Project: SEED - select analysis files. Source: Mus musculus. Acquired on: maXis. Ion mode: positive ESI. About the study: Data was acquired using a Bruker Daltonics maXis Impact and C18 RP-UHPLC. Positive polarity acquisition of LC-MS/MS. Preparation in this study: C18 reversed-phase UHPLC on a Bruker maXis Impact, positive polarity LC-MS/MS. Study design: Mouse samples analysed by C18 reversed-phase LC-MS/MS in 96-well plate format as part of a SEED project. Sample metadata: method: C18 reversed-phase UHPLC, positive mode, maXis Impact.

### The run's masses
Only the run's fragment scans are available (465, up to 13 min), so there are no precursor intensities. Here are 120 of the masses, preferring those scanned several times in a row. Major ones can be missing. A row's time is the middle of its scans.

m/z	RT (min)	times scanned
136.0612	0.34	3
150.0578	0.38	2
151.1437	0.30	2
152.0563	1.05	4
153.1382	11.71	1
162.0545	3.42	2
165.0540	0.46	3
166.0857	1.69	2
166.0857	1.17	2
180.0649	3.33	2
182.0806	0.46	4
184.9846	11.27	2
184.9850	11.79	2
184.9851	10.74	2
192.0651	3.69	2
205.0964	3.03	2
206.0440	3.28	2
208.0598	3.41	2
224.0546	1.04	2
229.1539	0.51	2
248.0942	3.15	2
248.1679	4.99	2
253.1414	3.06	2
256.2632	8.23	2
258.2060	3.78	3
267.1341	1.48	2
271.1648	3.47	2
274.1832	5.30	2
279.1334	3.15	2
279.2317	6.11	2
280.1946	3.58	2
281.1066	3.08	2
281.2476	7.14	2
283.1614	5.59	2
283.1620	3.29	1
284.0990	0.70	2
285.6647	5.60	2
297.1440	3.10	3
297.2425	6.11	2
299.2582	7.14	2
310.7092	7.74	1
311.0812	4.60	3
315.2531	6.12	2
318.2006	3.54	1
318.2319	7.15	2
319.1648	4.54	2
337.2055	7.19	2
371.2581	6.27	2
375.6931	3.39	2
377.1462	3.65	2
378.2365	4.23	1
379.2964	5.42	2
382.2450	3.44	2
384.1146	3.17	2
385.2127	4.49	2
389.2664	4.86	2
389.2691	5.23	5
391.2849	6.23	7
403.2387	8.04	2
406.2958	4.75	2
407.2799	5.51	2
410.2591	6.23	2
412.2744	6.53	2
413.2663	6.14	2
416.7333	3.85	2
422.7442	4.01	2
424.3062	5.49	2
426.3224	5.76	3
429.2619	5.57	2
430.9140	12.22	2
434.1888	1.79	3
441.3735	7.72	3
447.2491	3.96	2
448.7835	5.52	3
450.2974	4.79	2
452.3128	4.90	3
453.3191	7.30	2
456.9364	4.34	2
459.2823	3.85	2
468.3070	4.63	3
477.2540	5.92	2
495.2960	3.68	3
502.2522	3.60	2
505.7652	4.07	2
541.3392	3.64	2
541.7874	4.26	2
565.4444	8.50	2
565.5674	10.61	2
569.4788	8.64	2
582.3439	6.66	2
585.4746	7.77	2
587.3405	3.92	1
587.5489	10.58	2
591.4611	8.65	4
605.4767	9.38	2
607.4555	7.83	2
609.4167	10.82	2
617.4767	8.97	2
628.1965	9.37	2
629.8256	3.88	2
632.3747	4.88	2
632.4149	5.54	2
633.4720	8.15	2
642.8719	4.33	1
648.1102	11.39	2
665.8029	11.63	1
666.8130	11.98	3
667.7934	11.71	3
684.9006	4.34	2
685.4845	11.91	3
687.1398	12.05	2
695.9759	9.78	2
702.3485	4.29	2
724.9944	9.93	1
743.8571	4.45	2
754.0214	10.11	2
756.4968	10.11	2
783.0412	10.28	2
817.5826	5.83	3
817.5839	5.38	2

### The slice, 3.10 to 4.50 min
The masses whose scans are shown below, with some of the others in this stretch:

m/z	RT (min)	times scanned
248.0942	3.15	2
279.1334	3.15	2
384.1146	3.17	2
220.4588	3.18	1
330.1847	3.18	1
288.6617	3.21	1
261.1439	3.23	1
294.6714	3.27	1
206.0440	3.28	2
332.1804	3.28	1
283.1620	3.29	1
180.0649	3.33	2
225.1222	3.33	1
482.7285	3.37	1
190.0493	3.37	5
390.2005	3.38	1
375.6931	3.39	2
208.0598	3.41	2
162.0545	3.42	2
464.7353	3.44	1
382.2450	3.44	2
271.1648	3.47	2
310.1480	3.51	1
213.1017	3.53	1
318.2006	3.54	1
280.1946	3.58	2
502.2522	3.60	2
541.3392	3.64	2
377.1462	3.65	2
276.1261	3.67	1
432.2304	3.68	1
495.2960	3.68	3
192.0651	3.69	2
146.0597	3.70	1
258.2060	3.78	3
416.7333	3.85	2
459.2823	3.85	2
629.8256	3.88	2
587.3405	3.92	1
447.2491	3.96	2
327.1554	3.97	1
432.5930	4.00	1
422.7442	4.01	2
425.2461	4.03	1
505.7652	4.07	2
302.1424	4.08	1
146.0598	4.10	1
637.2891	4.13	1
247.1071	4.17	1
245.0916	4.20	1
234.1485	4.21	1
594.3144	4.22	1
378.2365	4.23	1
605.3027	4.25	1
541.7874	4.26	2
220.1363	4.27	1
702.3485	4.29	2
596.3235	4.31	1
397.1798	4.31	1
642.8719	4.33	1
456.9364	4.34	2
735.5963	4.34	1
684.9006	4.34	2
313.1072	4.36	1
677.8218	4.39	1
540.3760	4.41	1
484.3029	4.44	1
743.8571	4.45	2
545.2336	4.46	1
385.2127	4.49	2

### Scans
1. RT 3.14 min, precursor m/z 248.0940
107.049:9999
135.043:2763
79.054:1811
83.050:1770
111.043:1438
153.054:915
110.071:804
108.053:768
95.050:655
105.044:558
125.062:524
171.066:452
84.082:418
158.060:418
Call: Best ion formula, uncertain: C10H18NO4S+. Confidence 0.77.
Assigned peaks:
- 79.054 C6H7+
- 95.050 C6H7O+
- 107.049 C7H7O+
- 111.043 C6H7O2+
- 135.043 C8H7O2+
- 153.054 C8H9O3+
- 158.060 C10H8NO+
- 171.066 C8H11O4+

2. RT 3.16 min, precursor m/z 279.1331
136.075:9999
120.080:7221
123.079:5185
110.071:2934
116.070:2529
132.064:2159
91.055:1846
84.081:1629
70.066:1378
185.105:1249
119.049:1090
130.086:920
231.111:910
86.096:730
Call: Likely formula C14H18N2O4 ([M+H]+, ion C14H19N2O4+). Confidence 0.95. Likely class: Carboxylic acids and derivatives.
Assigned peaks:
- 84.081 C5H10N+
- 86.096 C5H12N+
- 116.070 C5H10NO2+
- 119.049 C8H7O+
- 120.080 C8H10N+
- 130.086 C6H12NO2+
- 136.075 C8H10NO+
- 231.111 C13H15N2O2+
Ranked candidates for C14H18N2O4 [M+H]+:
- 0.08 NC(Cc1ccccc1)C(=O)N1CC(O)CC1C(=O)O
- 0.05 prolyltyrosine, O=C(O)C(Cc1ccc(O)cc1)NC(=O)C1CCCN1
- 0.87 not listed

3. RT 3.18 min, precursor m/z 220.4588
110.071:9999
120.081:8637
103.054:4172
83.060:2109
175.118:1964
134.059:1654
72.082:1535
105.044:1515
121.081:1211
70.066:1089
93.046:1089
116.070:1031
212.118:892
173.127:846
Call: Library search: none. No confident formula.

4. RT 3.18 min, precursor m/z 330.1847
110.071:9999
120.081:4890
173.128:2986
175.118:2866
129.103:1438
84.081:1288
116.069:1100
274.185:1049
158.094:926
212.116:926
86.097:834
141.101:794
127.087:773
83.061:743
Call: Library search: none. No confident formula. Small ions: 127.087 C6H11N2O+, 120.081 C8H10N+, 86.097 C5H12N+, 84.081 C5H10N+, 83.061 C4H7N2+. Commonly read as 120.081 (phenylalanine immonium), though other structures fit.

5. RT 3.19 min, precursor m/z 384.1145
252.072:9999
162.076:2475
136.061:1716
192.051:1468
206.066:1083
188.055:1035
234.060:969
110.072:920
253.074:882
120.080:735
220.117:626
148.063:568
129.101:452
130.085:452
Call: [M+H]+ of C14H17N5O8. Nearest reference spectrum S-N6-succinyladenosine, O=C(O)CC(Nc1ncnc2c1ncn2C1OC(CO)C(O)C1O)C(=O)O; the fit is partial, so an isomer is as likely.
Assigned peaks:
- 136.061 C5H6N5+
- 192.051 C7H6N5O2+
- 234.060 C8H12NO7+
- 252.072 C9H10N5O4+

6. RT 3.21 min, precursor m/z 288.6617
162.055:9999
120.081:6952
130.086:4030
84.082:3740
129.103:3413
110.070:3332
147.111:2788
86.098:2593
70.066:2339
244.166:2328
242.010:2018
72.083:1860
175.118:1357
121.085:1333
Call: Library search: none. No confident formula.

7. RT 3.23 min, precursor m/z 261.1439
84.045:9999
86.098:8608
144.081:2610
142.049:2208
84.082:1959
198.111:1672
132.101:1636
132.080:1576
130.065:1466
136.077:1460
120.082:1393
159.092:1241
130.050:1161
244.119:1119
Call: Tentatively gamma-Glutamylleucine, CC(C)CC(NC(=O)CCC(N)C(=O)O)C(=O)O or a related isomer (C11H20N2O5, [M+H]+). Confidence 0.64. Likely class: Carboxylic acids and derivatives.
Assigned peaks:
- 84.045 C4H6NO+
- 130.050 C5H8NO3+
- 130.065 C9H8N+
- 132.080 C9H10N+
- 132.101 C6H14NO2+
- 142.049 C6H8NO3+
- 144.081 C10H10N+
- 159.092 C10H11N2+
- 244.119 C11H18NO5+
Ranked candidates for C11H20N2O5 [M+H]+:
- 0.18 gamma-Glutamylleucine, CC(C)CC(NC(=O)CCC(N)C(=O)O)C(=O)O
- 0.15 CC(C)CC(NC(CCC(N)=O)C(=O)O)C(=O)O
- 0.04 gamma-Glu-Ile, CCC(C)C(NC(=O)CCC(N)C(=O)O)C(=O)O
- 0.63 not listed

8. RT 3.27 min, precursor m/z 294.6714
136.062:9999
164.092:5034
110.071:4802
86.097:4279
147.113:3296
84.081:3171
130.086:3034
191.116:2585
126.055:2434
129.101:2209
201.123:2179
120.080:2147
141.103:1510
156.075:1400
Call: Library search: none. No confident formula. Small ions: 86.097 C5H12N+, 84.081 C5H10N+. Commonly read as 86.097 (leucine or isoleucine immonium), 84.081 (lysine or pipecolate immonium), though other structures fit.

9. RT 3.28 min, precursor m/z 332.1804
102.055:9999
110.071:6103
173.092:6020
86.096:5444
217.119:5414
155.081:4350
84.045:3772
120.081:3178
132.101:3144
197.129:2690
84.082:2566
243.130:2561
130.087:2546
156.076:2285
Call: Likely formula C14H25N3O6 ([M+H]+, ion C14H26N3O6+). Confidence 0.79.
Assigned peaks:
- 86.096 C5H12N+
- 102.055 C4H8NO2+
- 110.071 C5H8N3+
- 120.081 C8H10N+
- 132.101 C6H14NO2+
- 155.081 C7H11N2O2+
- 156.076 C6H10N3O2+
- 173.092 C7H13N2O3+
- 197.129 C10H17N2O2+
- 217.119 C9H17N2O4+

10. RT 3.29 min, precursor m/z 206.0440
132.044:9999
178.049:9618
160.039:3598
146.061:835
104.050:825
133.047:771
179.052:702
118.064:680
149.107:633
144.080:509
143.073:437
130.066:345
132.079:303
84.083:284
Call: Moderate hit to xanthurenic acid, O=C(O)c1cc(O)c2cccc(O)c2n1; C10H7NO4 as [M+H]+. The formula is firmer than the structure.
Assigned peaks:
- 104.050 C7H6N+
- 132.044 C8H6NO+
- 160.039 C9H6NO2+
- 178.049 C9H8NO3+

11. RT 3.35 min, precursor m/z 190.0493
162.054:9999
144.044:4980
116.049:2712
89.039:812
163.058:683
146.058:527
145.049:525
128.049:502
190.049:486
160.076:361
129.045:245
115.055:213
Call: C10H7NO3, [M+H]+: Kynurenic acid or an isomer (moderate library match). O=C(O)c1cc(O)c2ccccc2n1 The spectrum does not separate it from 1-oxo-1,2-dihydroisoquinoline-3-carboxylic acid (O=C(O)c1cc2ccccc2c(=O)[nH]1).
Assigned peaks:
- 89.039 C7H5+
- 116.049 C8H6N+
- 144.044 C9H6NO+
- 162.054 C9H8NO2+
- 190.049 precursor

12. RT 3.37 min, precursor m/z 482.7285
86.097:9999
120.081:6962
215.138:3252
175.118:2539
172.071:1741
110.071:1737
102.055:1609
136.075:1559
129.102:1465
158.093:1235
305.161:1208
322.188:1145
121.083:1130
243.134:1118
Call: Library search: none. No confident formula. Small ions: 129.102 C6H13N2O+, 120.081 C8H10N+, 110.071 C5H8N3+, 102.055 C4H8NO2+, 86.097 C5H12N+. Commonly read as 120.081 (phenylalanine immonium), 110.071 (histidine immonium), though other structures fit.

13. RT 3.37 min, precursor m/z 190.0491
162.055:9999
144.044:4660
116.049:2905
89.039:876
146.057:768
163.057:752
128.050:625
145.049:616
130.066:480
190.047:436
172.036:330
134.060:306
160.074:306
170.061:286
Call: [M+H]+ of C10H7NO3. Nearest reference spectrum Kynurenic acid, c1ccc2c(O)cc(C(=O)O)nc2c1; the fit is partial, so an isomer is as likely. The isomer 1-oxo-1,2-dihydroisoquinoline-3-carboxylic acid (O=C(O)c1cc2ccccc2c(=O)[nH]1) fits about as well. Compound class: Organoheterocyclic compounds / Quinolines and derivatives.
Assigned peaks:
- 89.039 C7H5+
- 116.049 C8H6N+
- 134.060 C8H8NO+
- 144.044 C9H6NO+
- 162.055 C9H8NO2+
- 190.047 precursor

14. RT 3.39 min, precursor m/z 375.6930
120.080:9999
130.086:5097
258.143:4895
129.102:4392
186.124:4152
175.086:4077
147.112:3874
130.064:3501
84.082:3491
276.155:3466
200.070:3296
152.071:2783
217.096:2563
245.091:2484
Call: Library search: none. No confident formula. Small ions: 152.071 C8H10NO2+, 147.112 C6H15N2O2+, 130.064 C9H8N+, 120.080 C8H10N+. Commonly read as 130.064 (indole methylene), 120.080 (phenylalanine immonium), though other structures fit.

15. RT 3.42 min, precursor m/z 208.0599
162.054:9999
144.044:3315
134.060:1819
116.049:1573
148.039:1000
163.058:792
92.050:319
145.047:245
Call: Likely formula C10H9NO4 ([M+H]+, ion C10H10NO4+). Confidence 1.00. Likely class: Indoles and derivatives.
Assigned peaks:
- 116.049 C8H6N+
- 134.060 C8H8NO+
- 144.044 C9H6NO+
- 148.039 C8H6NO2+
- 162.054 C9H8NO2+
Ranked candidates for C10H9NO4 [M+H]+:
- 0.14 2-(7-hydroxy-2-oxo-1,3-dihydroindol-3-yl)acetic acid, O=C(O)CC1C(=O)Nc2c(O)cccc21
- 0.05 2-(6-hydroxy-2-oxo-1,3-dihydroindol-3-yl)acetic acid, O=C(O)CC1C(=O)Nc2cc(O)ccc21
- 0.03 2-(5-hydroxy-2-oxo-1,3-dihydroindol-3-yl)acetic acid, O=C(O)CC1C(=O)Nc2ccc(O)cc21 (in silico)
- 0.78 not listed

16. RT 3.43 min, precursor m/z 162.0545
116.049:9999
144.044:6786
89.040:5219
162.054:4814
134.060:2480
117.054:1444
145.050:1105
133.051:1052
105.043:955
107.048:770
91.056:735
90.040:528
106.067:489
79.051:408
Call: Composition C9H8NO2+; not identified further. Confidence 1.00. Likely class: Quinolines and derivatives. Possibly formed in the source.
Assigned peaks:
- 107.048 C7H7O+
- 116.049 C8H6N+
- 134.060 C8H8NO+
- 144.044 C9H6NO+
- 162.054 precursor

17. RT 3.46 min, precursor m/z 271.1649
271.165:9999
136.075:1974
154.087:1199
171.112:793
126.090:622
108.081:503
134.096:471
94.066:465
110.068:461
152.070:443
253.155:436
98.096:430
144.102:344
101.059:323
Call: Likely formula C13H22N2O4 ([M+H]+, ion C13H23N2O4+). Confidence 0.75.
Assigned peaks:
- 94.066 C6H8N+
- 98.096 C6H12N+
- 101.059 C5H9O2+
- 108.081 C7H10N+
- 134.096 C9H12N+
- 136.075 C8H10NO+
- 144.102 C7H14NO2+
- 152.070 C8H10NO2+
- 154.087 C8H12NO2+
- 171.112 C8H15N2O2+
- 253.155 C13H21N2O3+
- 271.165 precursor
Ranked candidates for C13H22N2O4 [M+H]+:
- 0.10 O=C(O)CCCCN=CCC=NCCCCC(=O)O (in silico)
- 0.90 not listed

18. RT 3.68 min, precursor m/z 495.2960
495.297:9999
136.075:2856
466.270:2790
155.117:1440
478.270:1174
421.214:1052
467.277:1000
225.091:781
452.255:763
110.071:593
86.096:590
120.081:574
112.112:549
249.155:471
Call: Likely formula C28H38N4O4 ([M+H]+, ion C28H39N4O4+). Confidence 0.90.
Assigned peaks:
- 86.096 C5H12N+
- 110.071 C5H8N3+
- 112.112 C7H14N+
- 120.081 C8H10N+
- 136.075 C8H10NO+
- 155.117 C8H15N2O+
- 225.091 C15H13O2+
- 249.155 C9H21N4O4+
- 421.214 C25H29N2O4+
- 452.255 C26H34N3O4+
- 466.270 C27H36N3O4+
- 467.277 C27H37N3O4+•
- 478.270 C28H36N3O4+
- 495.297 precursor
Ranked candidates for C28H38N4O4 [M+H]+:
- 0.14 O=C1CC2NCCCNCCCCN(CCCN1)C(=O)CCc1ccc(O)c(c1)Oc1ccc2cc1 (in silico)
- 0.03 O=C1CC2NCCCNCCCCN(CCCN1)C(=O)C(Cc1ccc(O)cc1)c1cc2ccc1O (in silico)
- 0.83 not listed

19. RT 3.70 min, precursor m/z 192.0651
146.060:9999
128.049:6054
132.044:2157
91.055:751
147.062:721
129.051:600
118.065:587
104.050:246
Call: Neutral formula C10H9NO3 ([M+H]+); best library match (2-oxo-2,3-dihydro-1H-indol-3-yl)acetic acid, SMILES O=C(O)CC1C(O)=Nc2ccccc21. Could also be 2-oxo-1,2,3,4-tetrahydroquinoline-4-carboxylic acid (O=C1CC(C(=O)O)c2ccccc2N1).
Assigned peaks:
- 91.055 C7H7+
- 104.050 C7H6N+
- 118.065 C8H8N+
- 128.049 C9H6N+
- 132.044 C8H6NO+
- 146.060 C9H8NO+

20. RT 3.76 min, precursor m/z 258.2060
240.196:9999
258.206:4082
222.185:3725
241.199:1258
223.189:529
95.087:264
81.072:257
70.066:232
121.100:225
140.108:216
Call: Likely formula C14H27NO3 ([M+H]+, ion C14H28NO3+). Confidence 0.94.
Assigned peaks:
- 222.185 C14H24NO+
- 240.196 C14H26NO2+
- 258.206 precursor
Ranked candidates for C14H27NO3 [M+H]+:
- 0.21 CC1NC(CCCCCCCC(=O)O)CCC1O
- 0.79 not listed

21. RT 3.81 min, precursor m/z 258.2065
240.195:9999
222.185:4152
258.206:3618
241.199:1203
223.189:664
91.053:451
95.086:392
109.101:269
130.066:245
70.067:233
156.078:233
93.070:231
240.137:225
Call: Likely formula C14H27NO3 ([M+H]+, ion C14H28NO3+). Confidence 0.93.
Assigned peaks:
- 91.053 C7H7+
- 222.185 C14H24NO+
- 240.195 C14H26NO2+
- 258.206 precursor
Ranked candidates for C14H27NO3 [M+H]+:
- 0.12 CC1NC(CCCCCCCC(=O)O)CCC1O
- 0.88 not listed

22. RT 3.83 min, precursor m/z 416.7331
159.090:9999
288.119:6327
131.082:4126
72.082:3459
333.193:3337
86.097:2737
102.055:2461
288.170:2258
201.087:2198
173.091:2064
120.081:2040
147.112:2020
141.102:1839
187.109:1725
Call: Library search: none. No confident formula. Small ions: 147.112 C6H15N2O2+, 120.081 C8H10N+, 102.055 C4H8NO2+, 86.097 C5H12N+. Commonly read as 120.081 (phenylalanine immonium), 86.097 (leucine or isoleucine immonium), though other structures fit.

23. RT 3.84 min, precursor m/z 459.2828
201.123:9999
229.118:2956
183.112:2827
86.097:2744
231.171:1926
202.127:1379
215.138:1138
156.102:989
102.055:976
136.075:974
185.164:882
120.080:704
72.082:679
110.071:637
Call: Composition C21H39N4O7+; not identified further. Confidence 0.99.
Assigned peaks:
- 86.097 C5H12N+
- 102.055 C4H8NO2+
- 110.071 C5H8N3+
- 120.080 C8H10N+
- 136.075 C8H10NO+
- 156.102 C8H14NO2+
- 183.112 C9H15N2O2+
- 185.164 C10H21N2O+
- 201.123 C9H17N2O3+
- 215.138 C10H19N2O3+
- 229.118 C10H17N2O4+
- 231.171 C11H23N2O3+

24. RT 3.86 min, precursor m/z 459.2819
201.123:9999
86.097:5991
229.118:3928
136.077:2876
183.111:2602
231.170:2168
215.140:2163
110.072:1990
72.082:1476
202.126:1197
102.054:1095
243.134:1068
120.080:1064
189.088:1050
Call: Likely formula C21H38N4O7 ([M+H]+, ion C21H39N4O7+). Confidence 0.86.
Assigned peaks:
- 102.054 C4H8NO2+
- 120.080 C8H10N+
- 183.111 C9H15N2O2+
- 189.088 C10H11N3O+•
- 201.123 C9H17N2O3+
- 215.140 C10H19N2O3+
- 229.118 C10H17N2O4+
- 231.170 C11H23N2O3+
- 243.134 C11H19N2O4+

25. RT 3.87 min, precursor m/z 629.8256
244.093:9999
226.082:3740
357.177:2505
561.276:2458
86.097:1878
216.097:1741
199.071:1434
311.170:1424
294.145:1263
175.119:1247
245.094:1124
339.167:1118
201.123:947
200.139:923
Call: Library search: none. No confident formula. Small ions: 86.097 C5H12N+. Commonly read as 86.097 (leucine or isoleucine immonium), though other structures fit.

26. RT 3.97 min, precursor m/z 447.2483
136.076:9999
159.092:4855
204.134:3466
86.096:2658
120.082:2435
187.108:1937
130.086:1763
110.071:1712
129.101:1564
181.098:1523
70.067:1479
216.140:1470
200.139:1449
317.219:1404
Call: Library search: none. No confident formula. Small ions: 159.092 C10H11N2+, 136.076 C8H10NO+, 86.096 C5H12N+. Commonly read as 159.092 (tryptophan immonium), 136.076 (tyrosine immonium), 86.096 (leucine or isoleucine immonium), though other structures fit.

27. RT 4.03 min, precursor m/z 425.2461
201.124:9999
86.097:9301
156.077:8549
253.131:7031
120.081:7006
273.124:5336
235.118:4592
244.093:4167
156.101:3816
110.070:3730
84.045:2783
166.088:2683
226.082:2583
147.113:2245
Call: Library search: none. No confident formula. Small ions: 120.081 C8H10N+, 110.070 C5H8N3+, 86.097 C5H12N+, 84.045 C4H6NO+. Commonly read as 120.081 (phenylalanine immonium), 110.070 (histidine immonium), 86.097 (leucine or isoleucine immonium), though other structures fit.

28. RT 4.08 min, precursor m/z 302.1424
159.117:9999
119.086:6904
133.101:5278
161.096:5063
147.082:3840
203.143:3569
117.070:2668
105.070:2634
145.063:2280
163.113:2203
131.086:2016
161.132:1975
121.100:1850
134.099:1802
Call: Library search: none. Ranked ion formulas (unconfirmed): C14H24NO4S+ 0.44. Small ions: 161.132 C12H17+, 159.117 C12H15+, 133.101 C10H13+, 131.086 C10H11+, 119.086 C9H11+, 117.070 C9H9+, 105.070 C8H9+.

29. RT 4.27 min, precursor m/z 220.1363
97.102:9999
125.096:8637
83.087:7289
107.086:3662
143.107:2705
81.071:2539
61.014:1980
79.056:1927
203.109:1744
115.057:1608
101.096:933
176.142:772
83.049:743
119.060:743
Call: Best ion formula, uncertain: C10H22NO2S+. This spectrum alone may not be enough to confirm it. Confidence 0.80.
Assigned peaks:
- 83.049 C5H7O+
- 97.102 C7H13+
- 101.096 C6H13O+
- 107.086 C8H11+
- 115.057 C6H11S+
- 125.096 C8H13O+
- 143.107 C8H15O2+
- 203.109 C10H19O2S+

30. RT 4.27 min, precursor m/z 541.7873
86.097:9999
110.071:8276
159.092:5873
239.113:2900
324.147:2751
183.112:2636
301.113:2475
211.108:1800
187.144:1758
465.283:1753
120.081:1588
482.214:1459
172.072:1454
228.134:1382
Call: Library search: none. No confident formula. Small ions: 120.081 C8H10N+, 110.071 C5H8N3+, 86.097 C5H12N+. Commonly read as 120.081 (phenylalanine immonium), 110.071 (histidine immonium), 86.097 (leucine or isoleucine immonium), though other structures fit.

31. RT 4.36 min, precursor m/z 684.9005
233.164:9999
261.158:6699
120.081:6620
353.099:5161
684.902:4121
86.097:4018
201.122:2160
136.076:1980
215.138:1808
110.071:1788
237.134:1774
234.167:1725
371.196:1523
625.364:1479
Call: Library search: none. No confident formula. Small ions: 136.076 C8H10NO+, 120.081 C8H10N+. Commonly read as 136.076 (tyrosine immonium), 120.081 (phenylalanine immonium), though other structures fit.

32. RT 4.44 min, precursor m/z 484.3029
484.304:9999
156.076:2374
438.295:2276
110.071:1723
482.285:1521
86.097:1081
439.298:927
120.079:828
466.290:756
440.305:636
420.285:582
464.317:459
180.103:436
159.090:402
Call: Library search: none. No confident formula. Neutral losses: H2O to 466.290, CH2O2 to 438.295, CH2O2 + H2O to 420.285. Small ions: 86.097 C5H12N+. Commonly read as 86.097 (leucine or isoleucine immonium), though other structures fit.

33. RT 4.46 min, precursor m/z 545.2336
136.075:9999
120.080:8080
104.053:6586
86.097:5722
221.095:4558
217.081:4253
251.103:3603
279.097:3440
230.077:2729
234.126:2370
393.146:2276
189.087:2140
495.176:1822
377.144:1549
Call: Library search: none. No confident formula. Small ions: 120.080 C8H10N+, 86.097 C5H12N+. Commonly read as 120.080 (phenylalanine immonium), 86.097 (leucine or isoleucine immonium), though other structures fit.

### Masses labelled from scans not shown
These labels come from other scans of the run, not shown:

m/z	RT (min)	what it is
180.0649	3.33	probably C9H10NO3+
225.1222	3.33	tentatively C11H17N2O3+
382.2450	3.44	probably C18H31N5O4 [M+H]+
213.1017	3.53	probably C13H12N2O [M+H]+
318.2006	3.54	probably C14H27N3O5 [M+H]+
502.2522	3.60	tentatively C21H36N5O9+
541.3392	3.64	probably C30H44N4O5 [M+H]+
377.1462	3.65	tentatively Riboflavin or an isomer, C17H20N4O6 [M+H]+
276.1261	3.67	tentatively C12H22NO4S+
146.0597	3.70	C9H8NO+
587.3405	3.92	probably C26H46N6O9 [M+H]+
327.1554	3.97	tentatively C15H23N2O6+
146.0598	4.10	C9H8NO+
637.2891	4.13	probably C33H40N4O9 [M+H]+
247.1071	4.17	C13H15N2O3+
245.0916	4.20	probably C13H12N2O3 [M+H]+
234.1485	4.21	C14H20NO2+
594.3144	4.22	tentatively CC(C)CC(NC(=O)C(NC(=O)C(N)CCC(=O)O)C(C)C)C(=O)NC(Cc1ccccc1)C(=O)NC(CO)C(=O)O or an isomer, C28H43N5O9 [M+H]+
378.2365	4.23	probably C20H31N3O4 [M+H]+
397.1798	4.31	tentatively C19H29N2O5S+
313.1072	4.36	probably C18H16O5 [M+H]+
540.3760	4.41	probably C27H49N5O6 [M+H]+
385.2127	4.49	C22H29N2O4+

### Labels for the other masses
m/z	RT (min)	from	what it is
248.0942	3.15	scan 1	tentatively C10H18NO4S+
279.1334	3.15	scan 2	probably C14H18N2O4 [M+H]+
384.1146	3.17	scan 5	tentatively S-N6-succinyladenosine or an isomer, C14H17N5O8 [M+H]+
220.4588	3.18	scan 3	unknown
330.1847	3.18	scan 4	unknown
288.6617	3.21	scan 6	unknown
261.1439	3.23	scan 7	tentatively gamma-Glutamylleucine or an isomer, C11H20N2O5 [M+H]+
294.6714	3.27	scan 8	unknown
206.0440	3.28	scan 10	tentatively xanthurenic acid or an isomer, C10H7NO4 [M+H]+
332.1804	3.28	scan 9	probably C14H25N3O6 [M+H]+
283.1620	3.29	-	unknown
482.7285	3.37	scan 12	unknown
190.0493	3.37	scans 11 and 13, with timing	tentatively Kynurenic acid or an isomer, C10H7NO3 [M+H]+, though it may just be [M+H-H2O]+ of the molecule that gives 208.0598 (C10H9NO4)
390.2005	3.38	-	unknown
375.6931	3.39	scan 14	unknown
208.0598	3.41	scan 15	probably C10H9NO4 [M+H]+
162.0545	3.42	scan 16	C9H8NO2+
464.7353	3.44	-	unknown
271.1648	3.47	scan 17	probably C13H22N2O4 [M+H]+
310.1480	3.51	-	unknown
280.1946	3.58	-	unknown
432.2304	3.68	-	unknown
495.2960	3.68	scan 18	probably C28H38N4O4 [M+H]+
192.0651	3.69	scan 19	putatively (2-oxo-2,3-dihydro-1H-indol-3-yl)acetic acid or an isomer, C10H9NO3 [M+H]+
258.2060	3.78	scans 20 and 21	probably C14H27NO3 [M+H]+
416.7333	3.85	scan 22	unknown
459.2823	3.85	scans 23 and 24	probably C21H38N4O7 [M+H]+
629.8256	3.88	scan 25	unknown
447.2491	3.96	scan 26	unknown
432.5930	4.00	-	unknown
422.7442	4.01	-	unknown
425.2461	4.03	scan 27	unknown
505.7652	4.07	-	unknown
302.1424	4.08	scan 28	unknown
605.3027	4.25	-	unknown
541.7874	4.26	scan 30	unknown
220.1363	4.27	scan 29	tentatively C10H22NO2S+
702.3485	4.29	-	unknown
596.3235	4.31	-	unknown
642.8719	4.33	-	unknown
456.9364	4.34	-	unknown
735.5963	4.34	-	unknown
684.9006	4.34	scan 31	unknown
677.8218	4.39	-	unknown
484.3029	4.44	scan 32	unknown
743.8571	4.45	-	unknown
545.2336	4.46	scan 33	unknown